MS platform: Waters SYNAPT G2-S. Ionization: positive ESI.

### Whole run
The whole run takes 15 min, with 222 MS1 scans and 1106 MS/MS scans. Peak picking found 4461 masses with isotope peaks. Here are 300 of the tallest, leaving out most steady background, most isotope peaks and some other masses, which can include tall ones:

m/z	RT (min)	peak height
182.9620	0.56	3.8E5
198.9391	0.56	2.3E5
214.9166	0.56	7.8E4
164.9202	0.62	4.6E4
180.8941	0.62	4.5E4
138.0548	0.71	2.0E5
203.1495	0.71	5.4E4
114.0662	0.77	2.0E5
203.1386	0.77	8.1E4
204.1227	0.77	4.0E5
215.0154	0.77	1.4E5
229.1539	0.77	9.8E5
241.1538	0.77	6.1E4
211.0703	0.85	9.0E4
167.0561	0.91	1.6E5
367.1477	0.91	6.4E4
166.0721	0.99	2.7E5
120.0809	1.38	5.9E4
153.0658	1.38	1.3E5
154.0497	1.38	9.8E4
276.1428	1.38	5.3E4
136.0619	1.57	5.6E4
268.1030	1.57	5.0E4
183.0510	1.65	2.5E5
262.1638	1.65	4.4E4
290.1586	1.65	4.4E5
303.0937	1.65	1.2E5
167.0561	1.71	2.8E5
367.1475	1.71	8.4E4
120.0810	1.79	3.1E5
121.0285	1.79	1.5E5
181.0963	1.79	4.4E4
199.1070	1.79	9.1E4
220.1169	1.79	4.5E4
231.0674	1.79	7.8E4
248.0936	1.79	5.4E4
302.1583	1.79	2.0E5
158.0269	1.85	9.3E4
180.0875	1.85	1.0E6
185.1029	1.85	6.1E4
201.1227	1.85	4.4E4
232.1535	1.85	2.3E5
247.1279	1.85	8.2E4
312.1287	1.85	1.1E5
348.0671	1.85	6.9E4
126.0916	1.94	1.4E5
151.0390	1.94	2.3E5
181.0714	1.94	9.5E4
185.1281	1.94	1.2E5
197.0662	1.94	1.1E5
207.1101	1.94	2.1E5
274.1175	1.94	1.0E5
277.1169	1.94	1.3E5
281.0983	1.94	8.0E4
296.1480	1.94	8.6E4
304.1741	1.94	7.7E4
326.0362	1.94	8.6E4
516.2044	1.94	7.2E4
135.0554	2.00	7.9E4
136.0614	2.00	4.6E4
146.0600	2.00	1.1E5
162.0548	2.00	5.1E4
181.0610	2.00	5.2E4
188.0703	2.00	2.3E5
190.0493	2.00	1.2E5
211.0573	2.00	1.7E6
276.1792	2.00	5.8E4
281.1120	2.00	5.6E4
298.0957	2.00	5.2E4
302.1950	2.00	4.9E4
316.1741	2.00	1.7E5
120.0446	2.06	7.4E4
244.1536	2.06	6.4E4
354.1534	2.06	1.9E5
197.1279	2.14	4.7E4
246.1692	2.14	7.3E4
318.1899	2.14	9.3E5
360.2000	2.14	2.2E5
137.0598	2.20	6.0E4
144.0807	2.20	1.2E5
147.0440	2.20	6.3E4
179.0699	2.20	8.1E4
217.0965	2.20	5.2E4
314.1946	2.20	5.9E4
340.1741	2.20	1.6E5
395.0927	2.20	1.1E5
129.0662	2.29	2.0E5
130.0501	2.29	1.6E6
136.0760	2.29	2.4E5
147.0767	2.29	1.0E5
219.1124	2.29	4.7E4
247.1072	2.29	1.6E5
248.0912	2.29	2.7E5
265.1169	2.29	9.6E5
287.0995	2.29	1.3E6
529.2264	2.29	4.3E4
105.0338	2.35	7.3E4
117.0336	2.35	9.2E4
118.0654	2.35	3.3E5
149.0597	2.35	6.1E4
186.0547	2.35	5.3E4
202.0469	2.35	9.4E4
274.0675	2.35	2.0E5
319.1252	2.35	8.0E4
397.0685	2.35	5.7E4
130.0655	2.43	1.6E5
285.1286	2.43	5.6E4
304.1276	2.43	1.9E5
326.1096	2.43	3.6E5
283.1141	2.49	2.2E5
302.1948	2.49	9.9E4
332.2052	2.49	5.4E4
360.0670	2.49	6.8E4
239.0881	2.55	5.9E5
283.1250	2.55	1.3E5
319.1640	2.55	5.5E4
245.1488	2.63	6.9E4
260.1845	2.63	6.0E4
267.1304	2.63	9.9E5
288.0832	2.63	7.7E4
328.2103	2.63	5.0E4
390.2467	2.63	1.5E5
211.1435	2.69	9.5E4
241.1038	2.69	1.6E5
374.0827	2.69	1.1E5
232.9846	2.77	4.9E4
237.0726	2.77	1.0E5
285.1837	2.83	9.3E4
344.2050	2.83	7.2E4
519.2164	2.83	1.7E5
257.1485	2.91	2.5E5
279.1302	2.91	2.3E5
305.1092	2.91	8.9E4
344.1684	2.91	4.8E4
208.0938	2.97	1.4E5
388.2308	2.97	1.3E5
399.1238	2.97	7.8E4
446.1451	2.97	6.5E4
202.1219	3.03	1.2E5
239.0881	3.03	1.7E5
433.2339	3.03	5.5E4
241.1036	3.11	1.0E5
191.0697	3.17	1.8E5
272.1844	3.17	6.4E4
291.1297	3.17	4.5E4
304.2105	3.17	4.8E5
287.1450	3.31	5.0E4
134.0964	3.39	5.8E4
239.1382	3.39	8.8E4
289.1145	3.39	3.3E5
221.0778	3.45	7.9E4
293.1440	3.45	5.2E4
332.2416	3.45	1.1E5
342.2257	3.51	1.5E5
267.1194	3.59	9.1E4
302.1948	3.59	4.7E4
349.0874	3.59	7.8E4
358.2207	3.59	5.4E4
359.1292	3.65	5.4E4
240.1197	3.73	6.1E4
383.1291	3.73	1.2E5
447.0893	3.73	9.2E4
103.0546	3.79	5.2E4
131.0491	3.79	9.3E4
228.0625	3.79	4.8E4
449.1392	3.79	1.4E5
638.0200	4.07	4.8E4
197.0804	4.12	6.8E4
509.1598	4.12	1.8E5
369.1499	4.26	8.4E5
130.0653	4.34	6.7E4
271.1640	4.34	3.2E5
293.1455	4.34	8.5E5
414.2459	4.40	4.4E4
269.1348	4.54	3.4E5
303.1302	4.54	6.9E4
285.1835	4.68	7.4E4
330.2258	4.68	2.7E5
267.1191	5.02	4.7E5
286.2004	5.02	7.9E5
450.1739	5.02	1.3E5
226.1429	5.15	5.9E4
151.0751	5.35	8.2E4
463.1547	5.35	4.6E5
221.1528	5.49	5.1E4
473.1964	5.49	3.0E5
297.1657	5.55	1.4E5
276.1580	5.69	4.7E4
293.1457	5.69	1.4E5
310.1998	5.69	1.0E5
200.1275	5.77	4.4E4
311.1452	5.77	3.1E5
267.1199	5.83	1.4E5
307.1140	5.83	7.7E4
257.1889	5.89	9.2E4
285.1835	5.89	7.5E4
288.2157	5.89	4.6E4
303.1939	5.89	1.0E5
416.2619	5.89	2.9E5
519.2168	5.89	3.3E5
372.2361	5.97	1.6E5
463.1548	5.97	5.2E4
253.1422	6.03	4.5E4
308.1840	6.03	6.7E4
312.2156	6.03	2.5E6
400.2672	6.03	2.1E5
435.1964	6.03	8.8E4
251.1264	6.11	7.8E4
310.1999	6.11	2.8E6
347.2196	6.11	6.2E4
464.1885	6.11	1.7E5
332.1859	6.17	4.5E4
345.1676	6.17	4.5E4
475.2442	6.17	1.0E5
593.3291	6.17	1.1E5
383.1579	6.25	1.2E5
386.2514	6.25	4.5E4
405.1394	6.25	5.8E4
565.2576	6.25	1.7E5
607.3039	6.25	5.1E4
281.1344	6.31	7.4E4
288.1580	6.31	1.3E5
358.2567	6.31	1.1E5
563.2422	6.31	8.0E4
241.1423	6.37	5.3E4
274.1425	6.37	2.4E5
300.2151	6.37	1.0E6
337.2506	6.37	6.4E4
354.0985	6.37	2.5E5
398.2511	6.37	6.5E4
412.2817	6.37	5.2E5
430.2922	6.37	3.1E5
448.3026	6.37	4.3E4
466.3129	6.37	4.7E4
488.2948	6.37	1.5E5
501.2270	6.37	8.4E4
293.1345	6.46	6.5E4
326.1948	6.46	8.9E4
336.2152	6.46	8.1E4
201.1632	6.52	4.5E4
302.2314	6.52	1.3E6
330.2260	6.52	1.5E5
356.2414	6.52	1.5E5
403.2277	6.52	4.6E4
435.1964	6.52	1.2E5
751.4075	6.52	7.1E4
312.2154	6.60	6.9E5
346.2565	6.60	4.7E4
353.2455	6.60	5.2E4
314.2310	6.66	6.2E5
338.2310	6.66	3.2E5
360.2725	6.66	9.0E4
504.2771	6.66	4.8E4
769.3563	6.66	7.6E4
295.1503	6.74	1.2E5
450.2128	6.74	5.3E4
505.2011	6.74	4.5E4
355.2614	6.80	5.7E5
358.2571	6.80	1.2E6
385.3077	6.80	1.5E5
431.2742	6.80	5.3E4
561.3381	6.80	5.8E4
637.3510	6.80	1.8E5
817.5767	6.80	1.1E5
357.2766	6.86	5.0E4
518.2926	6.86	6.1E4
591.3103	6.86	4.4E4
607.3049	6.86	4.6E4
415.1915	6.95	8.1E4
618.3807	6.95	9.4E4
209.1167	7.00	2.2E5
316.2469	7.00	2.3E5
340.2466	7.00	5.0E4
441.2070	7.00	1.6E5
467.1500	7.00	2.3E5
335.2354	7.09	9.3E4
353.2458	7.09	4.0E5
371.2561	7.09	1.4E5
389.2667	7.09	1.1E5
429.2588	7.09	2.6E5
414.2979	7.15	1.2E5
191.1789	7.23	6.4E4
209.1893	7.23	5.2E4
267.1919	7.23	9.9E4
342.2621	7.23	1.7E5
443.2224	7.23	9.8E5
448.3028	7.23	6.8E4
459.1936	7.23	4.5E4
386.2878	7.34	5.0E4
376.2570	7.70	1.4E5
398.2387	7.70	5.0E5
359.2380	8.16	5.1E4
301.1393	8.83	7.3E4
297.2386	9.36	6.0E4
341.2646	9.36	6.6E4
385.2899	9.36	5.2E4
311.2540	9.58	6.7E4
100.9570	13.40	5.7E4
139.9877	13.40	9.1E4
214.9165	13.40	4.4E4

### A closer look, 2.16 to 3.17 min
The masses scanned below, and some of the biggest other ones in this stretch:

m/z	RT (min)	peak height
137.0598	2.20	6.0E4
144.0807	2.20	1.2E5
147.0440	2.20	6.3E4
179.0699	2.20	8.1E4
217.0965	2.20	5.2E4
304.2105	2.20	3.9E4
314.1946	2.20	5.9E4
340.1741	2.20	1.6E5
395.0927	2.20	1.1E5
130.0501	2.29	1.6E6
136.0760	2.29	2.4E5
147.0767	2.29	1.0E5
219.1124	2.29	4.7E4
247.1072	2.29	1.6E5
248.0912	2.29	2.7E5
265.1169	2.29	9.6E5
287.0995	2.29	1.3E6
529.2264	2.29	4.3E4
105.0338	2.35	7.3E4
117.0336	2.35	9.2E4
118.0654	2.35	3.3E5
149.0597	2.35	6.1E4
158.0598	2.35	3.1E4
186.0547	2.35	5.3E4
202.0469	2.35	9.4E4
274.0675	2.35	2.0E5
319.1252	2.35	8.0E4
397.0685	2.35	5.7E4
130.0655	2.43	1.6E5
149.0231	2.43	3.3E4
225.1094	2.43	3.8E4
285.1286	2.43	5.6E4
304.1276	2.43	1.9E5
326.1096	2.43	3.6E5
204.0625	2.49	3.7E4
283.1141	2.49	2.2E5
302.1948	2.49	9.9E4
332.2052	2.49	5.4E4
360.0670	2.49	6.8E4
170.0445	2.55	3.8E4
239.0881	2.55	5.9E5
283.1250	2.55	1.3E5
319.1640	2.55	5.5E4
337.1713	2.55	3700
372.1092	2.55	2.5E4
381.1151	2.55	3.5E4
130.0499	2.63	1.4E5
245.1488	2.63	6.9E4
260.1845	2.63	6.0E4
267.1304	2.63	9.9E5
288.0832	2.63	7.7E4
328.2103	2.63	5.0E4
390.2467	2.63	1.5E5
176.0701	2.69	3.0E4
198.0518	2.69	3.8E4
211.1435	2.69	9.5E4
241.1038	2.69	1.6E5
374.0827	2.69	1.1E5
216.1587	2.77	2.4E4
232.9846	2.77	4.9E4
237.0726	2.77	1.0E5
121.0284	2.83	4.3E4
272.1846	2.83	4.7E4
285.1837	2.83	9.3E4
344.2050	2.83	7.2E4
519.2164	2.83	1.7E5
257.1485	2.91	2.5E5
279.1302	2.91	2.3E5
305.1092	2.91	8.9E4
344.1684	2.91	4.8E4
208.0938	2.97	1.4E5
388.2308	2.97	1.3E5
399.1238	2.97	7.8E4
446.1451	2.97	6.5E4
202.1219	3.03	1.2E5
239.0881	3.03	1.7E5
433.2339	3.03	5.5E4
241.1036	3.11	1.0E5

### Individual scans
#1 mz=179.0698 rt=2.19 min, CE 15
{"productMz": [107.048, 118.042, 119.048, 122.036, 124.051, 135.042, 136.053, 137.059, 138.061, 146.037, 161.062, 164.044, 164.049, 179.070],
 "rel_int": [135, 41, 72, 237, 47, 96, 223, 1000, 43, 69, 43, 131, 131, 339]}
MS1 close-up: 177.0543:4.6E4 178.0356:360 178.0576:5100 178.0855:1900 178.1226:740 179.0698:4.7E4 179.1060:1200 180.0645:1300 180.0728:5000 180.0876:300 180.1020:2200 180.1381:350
Composition C10H11O3+; not identified further. Confidence 1.00.
Fragment ions:
- 107.048: C7H7O+ (C3H4O2 lost)
- 119.048: C8H7O+ (C2H4O2 lost)
- 137.059: C8H9O2+ (C2H2O lost)
- 179.070: C10H11O3+ (precursor)

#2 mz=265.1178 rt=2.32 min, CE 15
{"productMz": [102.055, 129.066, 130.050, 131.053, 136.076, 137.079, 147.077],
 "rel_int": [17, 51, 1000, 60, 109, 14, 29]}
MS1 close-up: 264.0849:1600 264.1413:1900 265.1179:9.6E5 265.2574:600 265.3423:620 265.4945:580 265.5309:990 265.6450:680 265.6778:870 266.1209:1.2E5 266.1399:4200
C13H16N2O4, seen as [M+H]+; assigned to Phenylacetylglutamine, NC(=O)CCC(NC(=O)Cc1ccccc1)C(=O)O. Confidence 0.94. Likely class: Carboxylic acids and derivatives.
Candidates for C13H16N2O4 [M+H]+, with the chance of each:
- 94% Phenylacetylglutamine, NC(=O)CCC(NC(=O)Cc1ccccc1)C(=O)O
- 6% not listed
Fragment ions:
- 129.066: C5H9N2O2+
- 130.050: C5H8NO3+
- 136.076: C8H10NO+

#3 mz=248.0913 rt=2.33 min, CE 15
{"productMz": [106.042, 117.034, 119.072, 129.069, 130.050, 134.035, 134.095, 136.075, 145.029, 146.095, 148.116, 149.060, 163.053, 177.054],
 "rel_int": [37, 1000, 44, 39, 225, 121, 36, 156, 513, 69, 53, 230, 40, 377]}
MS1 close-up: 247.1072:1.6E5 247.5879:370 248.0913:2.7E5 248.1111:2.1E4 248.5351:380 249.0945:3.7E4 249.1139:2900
Ion C13H14NO4+, likely [M+H]+ of C13H13NO4; structure open. Confidence 0.80.
Candidates for C13H13NO4 [M+H]+, with the chance of each:
- 22% 2-cyanoethyl (E)-3-(4-hydroxy-3-methoxyphenyl)prop-2-enoate, COc1cc(C=CC(=O)OCCC#N)ccc1O
- 4% C=CC(=O)NC(=O)C=Cc1ccc(O)c(OC)c1 (in silico)
- 74% not listed
Fragment ions:
- 117.034: C8H5O+
- 130.050: C5H8NO3+
- 136.075: C8H10NO+
- 145.029: C9H5O2+
- 149.060: C9H9O2+ (C4H5NO2 lost)
- 177.054: C10H9O3+ (C3H5NO lost)

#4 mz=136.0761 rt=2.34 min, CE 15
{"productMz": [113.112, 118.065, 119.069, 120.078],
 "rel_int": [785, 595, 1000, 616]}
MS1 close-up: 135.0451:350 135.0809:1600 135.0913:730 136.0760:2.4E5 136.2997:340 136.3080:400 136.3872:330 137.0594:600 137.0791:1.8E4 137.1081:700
Appears at about the same time as scan 2, which has this ion among its fragments, so it may be a piece broken off in the ion source. Going by this scan only: Tentative composition C8H10NO+. Much of the strong signal is not assigned to this ion.

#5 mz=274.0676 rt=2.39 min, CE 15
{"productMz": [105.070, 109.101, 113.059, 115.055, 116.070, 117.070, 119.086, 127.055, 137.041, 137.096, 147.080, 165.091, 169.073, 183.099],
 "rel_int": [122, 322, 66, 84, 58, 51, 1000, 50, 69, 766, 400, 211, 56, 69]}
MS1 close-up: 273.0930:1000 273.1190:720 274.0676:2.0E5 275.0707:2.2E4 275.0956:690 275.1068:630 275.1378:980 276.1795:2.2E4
By mass alone: 119.086 C9H11+, 117.070 C9H9+, 116.070 C5H10NO2+, 115.055 C9H7+, 105.070 C8H9+. Ranked ion formulas (unconfirmed): C10H16N3O2S2+, score 0.27; C12H13NNaO5+, score 0.11. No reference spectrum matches.

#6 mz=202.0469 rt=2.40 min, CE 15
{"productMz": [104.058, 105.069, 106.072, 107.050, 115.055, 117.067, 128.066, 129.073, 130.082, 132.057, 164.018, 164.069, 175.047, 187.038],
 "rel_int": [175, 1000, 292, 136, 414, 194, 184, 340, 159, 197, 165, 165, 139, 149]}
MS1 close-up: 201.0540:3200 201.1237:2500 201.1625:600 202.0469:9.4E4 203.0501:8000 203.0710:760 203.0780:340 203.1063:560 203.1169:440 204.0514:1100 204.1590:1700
Tentative composition C9H9NNaO3+. This ion alone may not settle the call. Much of the strong signal is not assigned to this ion.

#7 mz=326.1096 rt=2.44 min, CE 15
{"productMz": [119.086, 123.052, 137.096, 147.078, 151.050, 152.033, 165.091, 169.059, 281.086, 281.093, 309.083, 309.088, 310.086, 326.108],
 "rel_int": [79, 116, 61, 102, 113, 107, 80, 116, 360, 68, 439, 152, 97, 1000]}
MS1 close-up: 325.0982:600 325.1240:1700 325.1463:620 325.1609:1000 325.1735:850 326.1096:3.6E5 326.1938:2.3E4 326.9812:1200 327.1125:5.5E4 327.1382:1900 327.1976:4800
[M+Na]+ of C15H17N3O4; best candidate, uncertain: indol-3-ylacetylglutamine, NC(=O)CCC(NC(=O)Cc1c[nH]c2ccccc12)C(=O)O. Confidence 0.70. Likely class: Carboxylic acids and derivatives. This scan alone may not settle the call.
Candidates for C15H17N3O4 [M+Na]+, with the chance of each:
- 70% indol-3-ylacetylglutamine, NC(=O)CCC(NC(=O)Cc1c[nH]c2ccccc12)C(=O)O
- 3% NC(=O)CCC(NC(=O)Cc1cc2ccccc2[nH]1)C(=O)O
- 27% not listed
Fragment ions:
- 119.086: C9H11+
- 123.052: C4H8N2NaO+
- 137.096: C9H13O+
- 147.078: C8H12NaO+
- 151.050: C7H7N2O2+
- 165.091: C10H13O2+
- 169.059: C5H10N2NaO3+
- 309.083: C15H14N2NaO4+ (NH3 lost)
- 326.108: C15H17N3NaO4+ (precursor)

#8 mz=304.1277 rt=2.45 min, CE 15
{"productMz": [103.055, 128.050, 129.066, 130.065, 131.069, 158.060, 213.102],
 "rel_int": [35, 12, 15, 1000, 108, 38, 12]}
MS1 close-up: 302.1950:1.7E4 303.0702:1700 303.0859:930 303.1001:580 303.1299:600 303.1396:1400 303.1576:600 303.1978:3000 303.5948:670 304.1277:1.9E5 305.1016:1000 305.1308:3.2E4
Elutes with scan 7, and the two masses fit one molecule, C15H17N3O4, as [M+Na]+ there and [M+H]+ here. So this ion is probably C15H18N3O4+.
Candidates for C15H17N3O4 [M+H]+, with the chance of each:
- 21% indol-3-ylacetylglutamine, NC(=O)CCC(NC(=O)Cc1c[nH]c2ccccc12)C(=O)O
- 3% NC(=O)C(CCC(=O)O)NC(=O)Cc1c[nH]c2ccccc12 (in silico)
- 76% not listed
Fragment ions:
- 130.065: C9H8N+

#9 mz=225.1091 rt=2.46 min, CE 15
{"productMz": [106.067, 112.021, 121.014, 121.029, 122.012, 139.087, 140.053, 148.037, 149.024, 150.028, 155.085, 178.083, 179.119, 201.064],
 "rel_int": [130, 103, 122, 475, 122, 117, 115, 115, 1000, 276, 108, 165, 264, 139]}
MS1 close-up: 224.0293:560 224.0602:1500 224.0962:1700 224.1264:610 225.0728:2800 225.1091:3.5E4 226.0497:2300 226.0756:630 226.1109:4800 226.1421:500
No formula scored well. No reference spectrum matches.

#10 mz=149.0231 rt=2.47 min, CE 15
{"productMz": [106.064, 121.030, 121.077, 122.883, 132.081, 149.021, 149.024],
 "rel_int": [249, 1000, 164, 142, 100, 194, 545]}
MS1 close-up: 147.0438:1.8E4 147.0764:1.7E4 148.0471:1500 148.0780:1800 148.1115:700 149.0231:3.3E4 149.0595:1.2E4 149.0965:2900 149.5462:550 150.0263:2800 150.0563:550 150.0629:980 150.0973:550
Composition C8H5O3+; not identified further. Confidence 0.90.
Fragment ions:
- 121.030: C7H5O2+ (CO lost)
- 149.024: C8H5O3+ (precursor)

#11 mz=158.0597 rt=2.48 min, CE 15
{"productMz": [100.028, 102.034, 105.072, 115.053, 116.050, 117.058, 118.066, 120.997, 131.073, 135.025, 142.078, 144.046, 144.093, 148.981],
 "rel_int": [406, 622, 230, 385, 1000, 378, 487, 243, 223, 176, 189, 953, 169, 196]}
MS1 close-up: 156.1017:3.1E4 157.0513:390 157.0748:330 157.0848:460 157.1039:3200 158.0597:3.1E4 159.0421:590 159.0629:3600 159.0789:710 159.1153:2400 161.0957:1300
Tentative composition C10H8NO+. Much of the strong signal is not assigned to this ion.

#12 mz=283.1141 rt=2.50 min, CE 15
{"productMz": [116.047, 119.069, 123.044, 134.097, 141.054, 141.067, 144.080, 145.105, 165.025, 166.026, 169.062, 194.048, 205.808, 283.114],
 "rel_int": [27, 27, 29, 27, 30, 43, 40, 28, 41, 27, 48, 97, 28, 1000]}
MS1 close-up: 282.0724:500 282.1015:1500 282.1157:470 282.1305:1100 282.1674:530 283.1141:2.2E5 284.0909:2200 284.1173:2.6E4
By mass alone: 134.097 C9H12N+. No formula scored well. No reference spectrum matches.

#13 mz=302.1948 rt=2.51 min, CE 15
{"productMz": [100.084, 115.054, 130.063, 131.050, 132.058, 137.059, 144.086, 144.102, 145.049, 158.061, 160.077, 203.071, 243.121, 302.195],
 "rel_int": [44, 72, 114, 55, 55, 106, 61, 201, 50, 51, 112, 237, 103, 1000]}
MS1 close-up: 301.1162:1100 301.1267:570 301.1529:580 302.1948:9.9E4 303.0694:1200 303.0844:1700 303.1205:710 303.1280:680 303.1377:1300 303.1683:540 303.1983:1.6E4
Losses from the precursor: C3H9N to 243.121. No formula scored well. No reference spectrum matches.

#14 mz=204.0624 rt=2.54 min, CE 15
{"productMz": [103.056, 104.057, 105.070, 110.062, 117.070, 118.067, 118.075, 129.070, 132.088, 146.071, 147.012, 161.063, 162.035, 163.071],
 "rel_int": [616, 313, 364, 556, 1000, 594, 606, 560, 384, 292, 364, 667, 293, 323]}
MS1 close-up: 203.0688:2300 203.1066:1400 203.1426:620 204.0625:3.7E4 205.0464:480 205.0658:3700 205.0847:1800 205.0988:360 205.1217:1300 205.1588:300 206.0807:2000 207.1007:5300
Tentative composition C9H11NNaO3+. This ion alone may not settle the call. Much of the strong signal is not assigned to this ion.

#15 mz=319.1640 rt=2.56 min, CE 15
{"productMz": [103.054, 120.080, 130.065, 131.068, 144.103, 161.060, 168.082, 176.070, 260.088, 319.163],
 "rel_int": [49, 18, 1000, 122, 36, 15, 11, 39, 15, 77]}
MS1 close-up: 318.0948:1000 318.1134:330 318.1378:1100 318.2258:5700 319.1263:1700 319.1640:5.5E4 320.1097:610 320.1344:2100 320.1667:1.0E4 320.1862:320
[M+H]+ of C17H22N2O4; best candidate, uncertain: C[N+](C)(C)CC(CC(=O)[O-])OC(=O)Cc1c[nH]c2ccccc12. Confidence 0.62. Likely class: Indoles and derivatives.
Candidates for C17H22N2O4 [M+H]+, with the chance of each:
- 62% C[N+](C)(C)CC(CC(=O)[O-])OC(=O)Cc1c[nH]c2ccccc12
- 38% not listed
Fragment ions:
- 103.054: C8H7+
- 130.065: C9H8N+
- 319.163: C17H23N2O4+ (precursor)

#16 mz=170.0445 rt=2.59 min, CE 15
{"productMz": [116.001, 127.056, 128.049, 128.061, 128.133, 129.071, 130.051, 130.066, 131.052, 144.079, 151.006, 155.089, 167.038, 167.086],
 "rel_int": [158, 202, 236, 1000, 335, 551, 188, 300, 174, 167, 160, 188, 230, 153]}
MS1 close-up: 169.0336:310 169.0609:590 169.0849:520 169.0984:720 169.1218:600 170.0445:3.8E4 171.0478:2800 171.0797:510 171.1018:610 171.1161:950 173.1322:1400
Tentative composition C7H8NO4+. This scan alone may not settle the call. Much of the strong signal is not assigned to this ion.

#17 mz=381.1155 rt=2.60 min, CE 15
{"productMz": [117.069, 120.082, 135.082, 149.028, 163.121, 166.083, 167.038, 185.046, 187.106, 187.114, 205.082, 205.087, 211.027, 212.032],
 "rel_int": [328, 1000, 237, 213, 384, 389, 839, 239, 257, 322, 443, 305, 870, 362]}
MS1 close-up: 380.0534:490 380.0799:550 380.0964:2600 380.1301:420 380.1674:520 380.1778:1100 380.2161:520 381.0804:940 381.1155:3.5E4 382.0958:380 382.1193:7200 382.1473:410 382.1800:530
Losses from the precursor: C6H8O6 to 205.082. By mass alone: 120.082 C8H10N+. No formula scored well. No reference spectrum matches.

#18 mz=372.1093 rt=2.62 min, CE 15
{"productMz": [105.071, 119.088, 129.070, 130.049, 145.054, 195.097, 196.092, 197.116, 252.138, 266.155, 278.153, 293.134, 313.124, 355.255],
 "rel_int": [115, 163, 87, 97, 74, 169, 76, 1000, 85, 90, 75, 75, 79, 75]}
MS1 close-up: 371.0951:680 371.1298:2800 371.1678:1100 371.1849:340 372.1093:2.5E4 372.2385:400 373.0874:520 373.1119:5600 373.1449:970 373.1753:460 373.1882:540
By mass alone: 129.070 C10H9+, 105.071 C8H9+. No formula scored well. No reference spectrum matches.

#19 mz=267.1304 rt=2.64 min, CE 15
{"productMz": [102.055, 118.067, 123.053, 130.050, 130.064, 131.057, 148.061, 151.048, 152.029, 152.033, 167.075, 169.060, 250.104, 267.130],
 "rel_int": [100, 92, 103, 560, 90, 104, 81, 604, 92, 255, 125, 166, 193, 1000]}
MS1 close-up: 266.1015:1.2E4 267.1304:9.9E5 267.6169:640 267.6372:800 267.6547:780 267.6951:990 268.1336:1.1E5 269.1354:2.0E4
[M+Na]+ of C11H20N2O4; a weak lead is hexanoylglutamine, CCCCCC(=O)NC(CCC(N)=O)C(=O)O or something close to it. This scan alone may not settle the call. Confidence 0.53.
Candidates for C11H20N2O4 [M+Na]+, with the chance of each:
- 31% hexanoylglutamine, CCCCCC(=O)NC(CCC(N)=O)C(=O)O
- 4% isocaproylglutamine, CC(C)CCC(=O)NC(CCC(N)=O)C(=O)O
- 65% not listed
Fragment ions:
- 102.055: C4H8NO2+
- 123.053: C4H8N2NaO+
- 130.050: C5H8NO3+
- 131.057: C6H8N2Na+
- 148.061: C5H10NO4+
- 151.048: C5H8N2NaO2+
- 152.033: C5H7NNaO3+
- 169.060: C7H9N2O3+
- 250.104: C11H17NNaO4+ (NH3 lost)
- 267.130: C11H20N2NaO4+ (precursor)

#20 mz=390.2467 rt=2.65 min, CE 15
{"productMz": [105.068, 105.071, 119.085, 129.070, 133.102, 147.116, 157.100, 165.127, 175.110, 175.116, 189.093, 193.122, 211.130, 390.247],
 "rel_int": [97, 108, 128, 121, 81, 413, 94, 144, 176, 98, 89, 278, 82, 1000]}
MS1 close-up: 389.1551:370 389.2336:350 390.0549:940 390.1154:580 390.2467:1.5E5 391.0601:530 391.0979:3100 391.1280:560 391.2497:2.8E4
By mass alone: 133.102 C10H13+. No formula scored well. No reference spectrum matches.

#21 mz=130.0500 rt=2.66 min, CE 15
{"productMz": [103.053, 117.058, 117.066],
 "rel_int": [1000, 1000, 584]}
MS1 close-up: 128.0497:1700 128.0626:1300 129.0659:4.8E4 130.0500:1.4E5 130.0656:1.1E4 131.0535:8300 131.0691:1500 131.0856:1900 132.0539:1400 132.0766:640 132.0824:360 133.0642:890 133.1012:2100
Comes out with scan 19, whose fragments include this mass, so it may be a piece formed before the scan. Without that clue: Tentative composition C5H8NO3+. This scan alone may not settle the call.

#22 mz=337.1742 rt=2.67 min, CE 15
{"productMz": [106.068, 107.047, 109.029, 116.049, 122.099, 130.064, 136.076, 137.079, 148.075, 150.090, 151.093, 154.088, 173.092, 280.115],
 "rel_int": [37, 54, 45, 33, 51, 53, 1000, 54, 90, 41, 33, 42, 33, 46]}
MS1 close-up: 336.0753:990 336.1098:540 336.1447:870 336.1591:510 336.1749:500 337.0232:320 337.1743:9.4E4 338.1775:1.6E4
Tentative composition C17H25N2O5+. This ion alone may not settle the call. Confidence 0.71.
Fragment ions:
- 109.029: C6H5O2+
- 130.064: C9H8N+
- 136.076: C8H10NO+
- 148.075: C9H10NO+
- 150.090: C9H12NO+

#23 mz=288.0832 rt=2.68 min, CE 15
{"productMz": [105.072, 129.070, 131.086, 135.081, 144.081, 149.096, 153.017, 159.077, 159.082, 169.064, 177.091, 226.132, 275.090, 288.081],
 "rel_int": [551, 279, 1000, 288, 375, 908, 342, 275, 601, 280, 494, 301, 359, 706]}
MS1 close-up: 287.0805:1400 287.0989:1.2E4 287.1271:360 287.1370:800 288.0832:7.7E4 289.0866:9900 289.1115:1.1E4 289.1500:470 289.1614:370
By mass alone: 144.081 C10H10N+, 131.086 C10H11+, 129.070 C10H9+. No formula scored well. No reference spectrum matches.

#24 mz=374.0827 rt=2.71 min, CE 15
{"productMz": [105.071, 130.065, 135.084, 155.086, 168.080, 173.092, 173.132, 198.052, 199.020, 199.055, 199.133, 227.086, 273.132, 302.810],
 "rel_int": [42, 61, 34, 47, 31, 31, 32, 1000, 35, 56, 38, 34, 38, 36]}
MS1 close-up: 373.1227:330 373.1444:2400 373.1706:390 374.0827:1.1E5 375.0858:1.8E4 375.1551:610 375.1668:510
Losses from the precursor: C6H8O6 to 198.052. By mass alone: 130.065 C9H8N+. Ranked ion formulas (unconfirmed): C14H20N3O5S2+, score 0.26. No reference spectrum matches.

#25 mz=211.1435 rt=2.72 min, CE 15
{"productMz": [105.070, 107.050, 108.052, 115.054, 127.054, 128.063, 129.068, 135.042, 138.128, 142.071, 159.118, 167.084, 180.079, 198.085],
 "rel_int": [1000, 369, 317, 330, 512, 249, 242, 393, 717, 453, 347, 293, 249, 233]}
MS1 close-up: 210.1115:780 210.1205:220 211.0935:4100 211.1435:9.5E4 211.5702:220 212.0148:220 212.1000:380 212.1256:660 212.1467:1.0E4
Tentative composition C11H19N2O2+. This scan alone may not settle the call. Much of the strong signal is not assigned to this ion.

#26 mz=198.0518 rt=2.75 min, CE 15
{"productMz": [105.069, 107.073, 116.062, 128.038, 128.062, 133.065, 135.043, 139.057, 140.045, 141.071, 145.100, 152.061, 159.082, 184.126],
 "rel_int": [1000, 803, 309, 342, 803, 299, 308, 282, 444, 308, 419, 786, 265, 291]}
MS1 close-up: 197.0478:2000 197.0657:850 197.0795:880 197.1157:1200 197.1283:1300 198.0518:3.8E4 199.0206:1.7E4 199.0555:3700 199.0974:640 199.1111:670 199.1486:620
Composition C10H9NNaO2+; not identified further. This ion alone may not settle the call. Much of the strong signal is not assigned to this ion.

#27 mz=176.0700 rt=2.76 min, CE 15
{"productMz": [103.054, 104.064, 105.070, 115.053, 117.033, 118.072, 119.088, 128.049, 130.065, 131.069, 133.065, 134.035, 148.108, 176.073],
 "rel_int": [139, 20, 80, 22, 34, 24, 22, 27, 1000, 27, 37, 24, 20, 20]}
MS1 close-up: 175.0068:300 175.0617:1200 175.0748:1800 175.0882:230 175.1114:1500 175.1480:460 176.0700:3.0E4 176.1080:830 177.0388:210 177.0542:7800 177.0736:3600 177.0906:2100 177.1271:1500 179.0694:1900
Ion C10H10NO2+, likely [M+H]+ of C10H9NO2; structure open. Confidence 0.95. Likely class: Indoles and derivatives.
Candidates for C10H9NO2 [M+H]+, with the chance of each:
- 46% Indole-3-acetic acid, O=C(O)Cc1c[nH]c2ccccc12
- 54% not listed
Fragment ions:
- 103.054: C8H7+ (C2H3NO2 lost)
- 105.070: C8H9+ (C2HNO2 lost)
- 130.065: C9H8N+ (CH2O2 lost)

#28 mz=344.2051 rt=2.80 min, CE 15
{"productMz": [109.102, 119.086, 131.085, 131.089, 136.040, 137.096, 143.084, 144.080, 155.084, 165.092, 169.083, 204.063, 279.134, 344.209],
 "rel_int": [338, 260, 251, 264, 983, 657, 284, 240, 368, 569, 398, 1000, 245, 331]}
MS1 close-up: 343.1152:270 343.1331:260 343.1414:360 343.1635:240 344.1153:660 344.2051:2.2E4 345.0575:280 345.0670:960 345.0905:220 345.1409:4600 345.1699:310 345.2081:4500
A weak lead: CAR 10:2;O2, C17H29NO6, [M+H]+. This scan alone may not settle the call. Confidence 0.57.
Fragment ions:
- 109.102: C8H13+
- 119.086: C9H11+
- 131.085: C10H11+
- 136.040: C7H6NO2+
- 137.096: C9H13O+
- 143.084: C11H11+
- 144.080: C10H10N+
- 165.092: C10H13O2+
- 344.209: C17H30NO6+ (precursor)

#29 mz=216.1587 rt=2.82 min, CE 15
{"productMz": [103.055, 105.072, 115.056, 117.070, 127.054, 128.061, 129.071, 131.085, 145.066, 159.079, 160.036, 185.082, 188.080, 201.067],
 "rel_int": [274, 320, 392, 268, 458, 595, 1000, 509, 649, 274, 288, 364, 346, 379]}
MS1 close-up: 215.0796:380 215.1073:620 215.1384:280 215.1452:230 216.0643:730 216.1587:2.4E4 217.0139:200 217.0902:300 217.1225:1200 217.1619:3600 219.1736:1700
Tentative composition C11H22NO3+. Much of the strong signal is not assigned to this ion.

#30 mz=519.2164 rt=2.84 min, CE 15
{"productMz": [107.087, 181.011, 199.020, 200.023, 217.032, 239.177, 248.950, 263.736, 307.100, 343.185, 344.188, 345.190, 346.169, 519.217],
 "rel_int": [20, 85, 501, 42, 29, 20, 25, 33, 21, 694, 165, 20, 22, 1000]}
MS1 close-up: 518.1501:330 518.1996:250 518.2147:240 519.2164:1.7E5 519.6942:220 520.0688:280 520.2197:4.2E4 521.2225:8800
Tentative composition C25H36NaO10+. This scan alone may not settle the call.

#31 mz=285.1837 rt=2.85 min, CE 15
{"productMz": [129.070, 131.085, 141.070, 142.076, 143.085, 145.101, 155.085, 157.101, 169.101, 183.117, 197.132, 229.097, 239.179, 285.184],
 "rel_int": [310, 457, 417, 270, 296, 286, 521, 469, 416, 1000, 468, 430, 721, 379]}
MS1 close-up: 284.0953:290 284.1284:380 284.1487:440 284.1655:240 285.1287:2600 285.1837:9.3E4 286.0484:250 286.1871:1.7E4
Composition C19H25O2+; not identified further. Confidence 1.00.
Fragment ions:
- 129.070: C10H9+
- 131.085: C10H11+
- 141.070: C11H9+
- 143.085: C11H11+
- 145.101: C11H13+
- 155.085: C12H11+
- 157.101: C12H13+
- 169.101: C13H13+
- 183.117: C14H15+
- 197.132: C15H17+ (C4H8O2 lost)
- 239.179: C18H23+ (CH2O2 lost)
- 285.184: C19H25O2+ (precursor)

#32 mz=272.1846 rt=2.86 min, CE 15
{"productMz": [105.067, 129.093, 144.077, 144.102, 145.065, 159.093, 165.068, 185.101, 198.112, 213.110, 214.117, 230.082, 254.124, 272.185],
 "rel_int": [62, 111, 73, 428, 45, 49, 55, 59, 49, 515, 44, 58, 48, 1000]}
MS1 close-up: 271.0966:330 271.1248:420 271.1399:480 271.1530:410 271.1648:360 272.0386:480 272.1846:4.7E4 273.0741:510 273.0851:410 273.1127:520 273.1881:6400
Tentative composition C14H26NO4+. This spectrum alone may not be enough to confirm it.

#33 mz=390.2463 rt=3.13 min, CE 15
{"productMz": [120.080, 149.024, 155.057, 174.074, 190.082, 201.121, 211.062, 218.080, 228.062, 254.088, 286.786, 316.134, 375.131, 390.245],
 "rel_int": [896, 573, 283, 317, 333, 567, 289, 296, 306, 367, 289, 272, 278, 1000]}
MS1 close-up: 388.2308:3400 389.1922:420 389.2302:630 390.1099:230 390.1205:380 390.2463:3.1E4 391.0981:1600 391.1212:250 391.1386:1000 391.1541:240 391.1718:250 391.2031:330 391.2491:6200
No formula scored well. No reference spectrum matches.

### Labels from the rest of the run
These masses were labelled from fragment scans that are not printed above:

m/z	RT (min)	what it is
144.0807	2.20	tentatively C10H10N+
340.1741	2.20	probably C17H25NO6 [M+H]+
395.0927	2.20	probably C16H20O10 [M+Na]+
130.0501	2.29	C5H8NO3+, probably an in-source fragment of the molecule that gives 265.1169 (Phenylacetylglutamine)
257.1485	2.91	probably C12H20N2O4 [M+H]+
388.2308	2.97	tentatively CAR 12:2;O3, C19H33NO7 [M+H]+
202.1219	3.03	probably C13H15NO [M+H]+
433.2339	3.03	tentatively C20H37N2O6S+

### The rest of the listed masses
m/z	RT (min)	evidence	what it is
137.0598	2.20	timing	probably an in-source fragment of the molecule that gives 179.0699 (C10H11O3+)
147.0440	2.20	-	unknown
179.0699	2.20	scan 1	C10H11O3+
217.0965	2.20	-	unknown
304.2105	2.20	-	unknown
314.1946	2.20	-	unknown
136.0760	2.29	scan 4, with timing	C8H10NO+, probably an in-source fragment of the molecule that gives 265.1169 (Phenylacetylglutamine)
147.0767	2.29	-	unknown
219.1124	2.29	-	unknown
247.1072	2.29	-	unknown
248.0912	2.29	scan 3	probably C13H13NO4 [M+H]+
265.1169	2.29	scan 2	Phenylacetylglutamine, C13H16N2O4 [M+H]+
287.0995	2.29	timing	probably [M+Na]+ of the molecule that gives 265.1169 (Phenylacetylglutamine)
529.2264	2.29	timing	probably [2M+H]+ of the molecule that gives 265.1169 (Phenylacetylglutamine)
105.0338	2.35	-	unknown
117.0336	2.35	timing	probably an in-source fragment of the molecule that gives 248.0912 (C13H13NO4)
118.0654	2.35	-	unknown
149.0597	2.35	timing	probably an in-source fragment of the molecule that gives 248.0912 (C13H13NO4)
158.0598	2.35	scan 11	tentatively C10H8NO+ (the spectrum may be mixed)
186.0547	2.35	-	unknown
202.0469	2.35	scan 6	tentatively C9H9NNaO3+ (the spectrum may be mixed)
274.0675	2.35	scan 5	unknown
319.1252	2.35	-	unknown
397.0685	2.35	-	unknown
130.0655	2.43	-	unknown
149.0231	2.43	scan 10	C8H5O3+
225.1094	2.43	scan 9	unknown
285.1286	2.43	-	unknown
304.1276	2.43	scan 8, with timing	probably [M+H]+ of the molecule that gives 326.1096 (tentatively indol-3-ylacetylglutamine)
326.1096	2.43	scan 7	tentatively indol-3-ylacetylglutamine, C15H17N3O4 [M+Na]+
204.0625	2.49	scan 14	tentatively C9H11NNaO3+ (the spectrum may be mixed)
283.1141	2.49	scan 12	unknown
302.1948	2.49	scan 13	unknown
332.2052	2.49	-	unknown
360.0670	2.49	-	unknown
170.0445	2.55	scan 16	tentatively C7H8NO4+ (the spectrum may be mixed)
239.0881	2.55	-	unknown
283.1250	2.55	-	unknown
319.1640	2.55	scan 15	tentatively C[N+](C)(C)CC(CC(=O)[O-])OC(=O)Cc1c[nH]c2ccccc12, C17H22N2O4 [M+H]+
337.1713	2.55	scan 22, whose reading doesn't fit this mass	unknown
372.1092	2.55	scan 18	unknown
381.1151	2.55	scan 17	unknown
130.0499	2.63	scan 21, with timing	C5H8NO3+, probably an in-source fragment of the molecule that gives 267.1304 (tentatively hexanoylglutamine or an isomer)
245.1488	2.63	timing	probably [M+H]+ of the molecule that gives 267.1304 (tentatively hexanoylglutamine or an isomer)
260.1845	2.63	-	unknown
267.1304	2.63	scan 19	tentatively hexanoylglutamine or an isomer, C11H20N2O4 [M+Na]+
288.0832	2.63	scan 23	unknown
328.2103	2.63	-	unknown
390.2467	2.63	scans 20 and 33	unknown
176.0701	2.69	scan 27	probably C10H9NO2 [M+H]+
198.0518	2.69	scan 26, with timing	probably [M+Na]+ of the molecule that gives 176.0701 (C10H9NO2)
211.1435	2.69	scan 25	tentatively C11H19N2O2+ (the spectrum may be mixed)
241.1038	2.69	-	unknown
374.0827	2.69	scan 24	unknown
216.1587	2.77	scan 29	tentatively C11H22NO3+ (the spectrum may be mixed)
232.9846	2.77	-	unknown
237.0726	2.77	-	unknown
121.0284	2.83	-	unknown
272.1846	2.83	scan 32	tentatively C14H26NO4+
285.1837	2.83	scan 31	C19H25O2+
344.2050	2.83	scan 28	tentatively CAR 10:2;O2, C17H29NO6 [M+H]+
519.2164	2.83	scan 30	tentatively C25H36NaO10+
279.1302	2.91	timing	probably [M+Na]+ of the molecule that gives 257.1485 (C12H20N2O4)
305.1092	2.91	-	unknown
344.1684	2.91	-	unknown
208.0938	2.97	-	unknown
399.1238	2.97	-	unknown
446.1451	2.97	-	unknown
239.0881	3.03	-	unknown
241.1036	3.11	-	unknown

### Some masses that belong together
- At 2.29 min, 5 masses probably come from one molecule, Phenylacetylglutamine (C13H16N2O4): 265.1169 [M+H]+, 287.0995 [M+Na]+, 529.2264 [2M+H]+, 130.0501 fragment and 136.0760 fragment.
- At 2.29 min, 3 masses probably come from one molecule, C13H13NO4: 248.0912 [M+H]+, 117.0336 fragment and 149.0597 fragment.
- At 2.43 min, 2 masses probably come from one molecule, tentatively indol-3-ylacetylglutamine (C15H17N3O4): 326.1096 [M+Na]+ and 304.1276 [M+H]+.
- At 2.63 min, 3 masses probably come from one molecule, tentatively hexanoylglutamine or an isomer (C11H20N2O4): 267.1304 [M+Na]+, 245.1488 [M+H]+ and 130.0499 fragment.
- At 2.69 min, 2 masses probably come from one molecule, C10H9NO2: 176.0701 [M+H]+ and 198.0518 [M+Na]+.
- At 2.91 min, 2 masses probably come from one molecule, C12H20N2O4: 257.1485 [M+H]+ and 279.1302 [M+Na]+.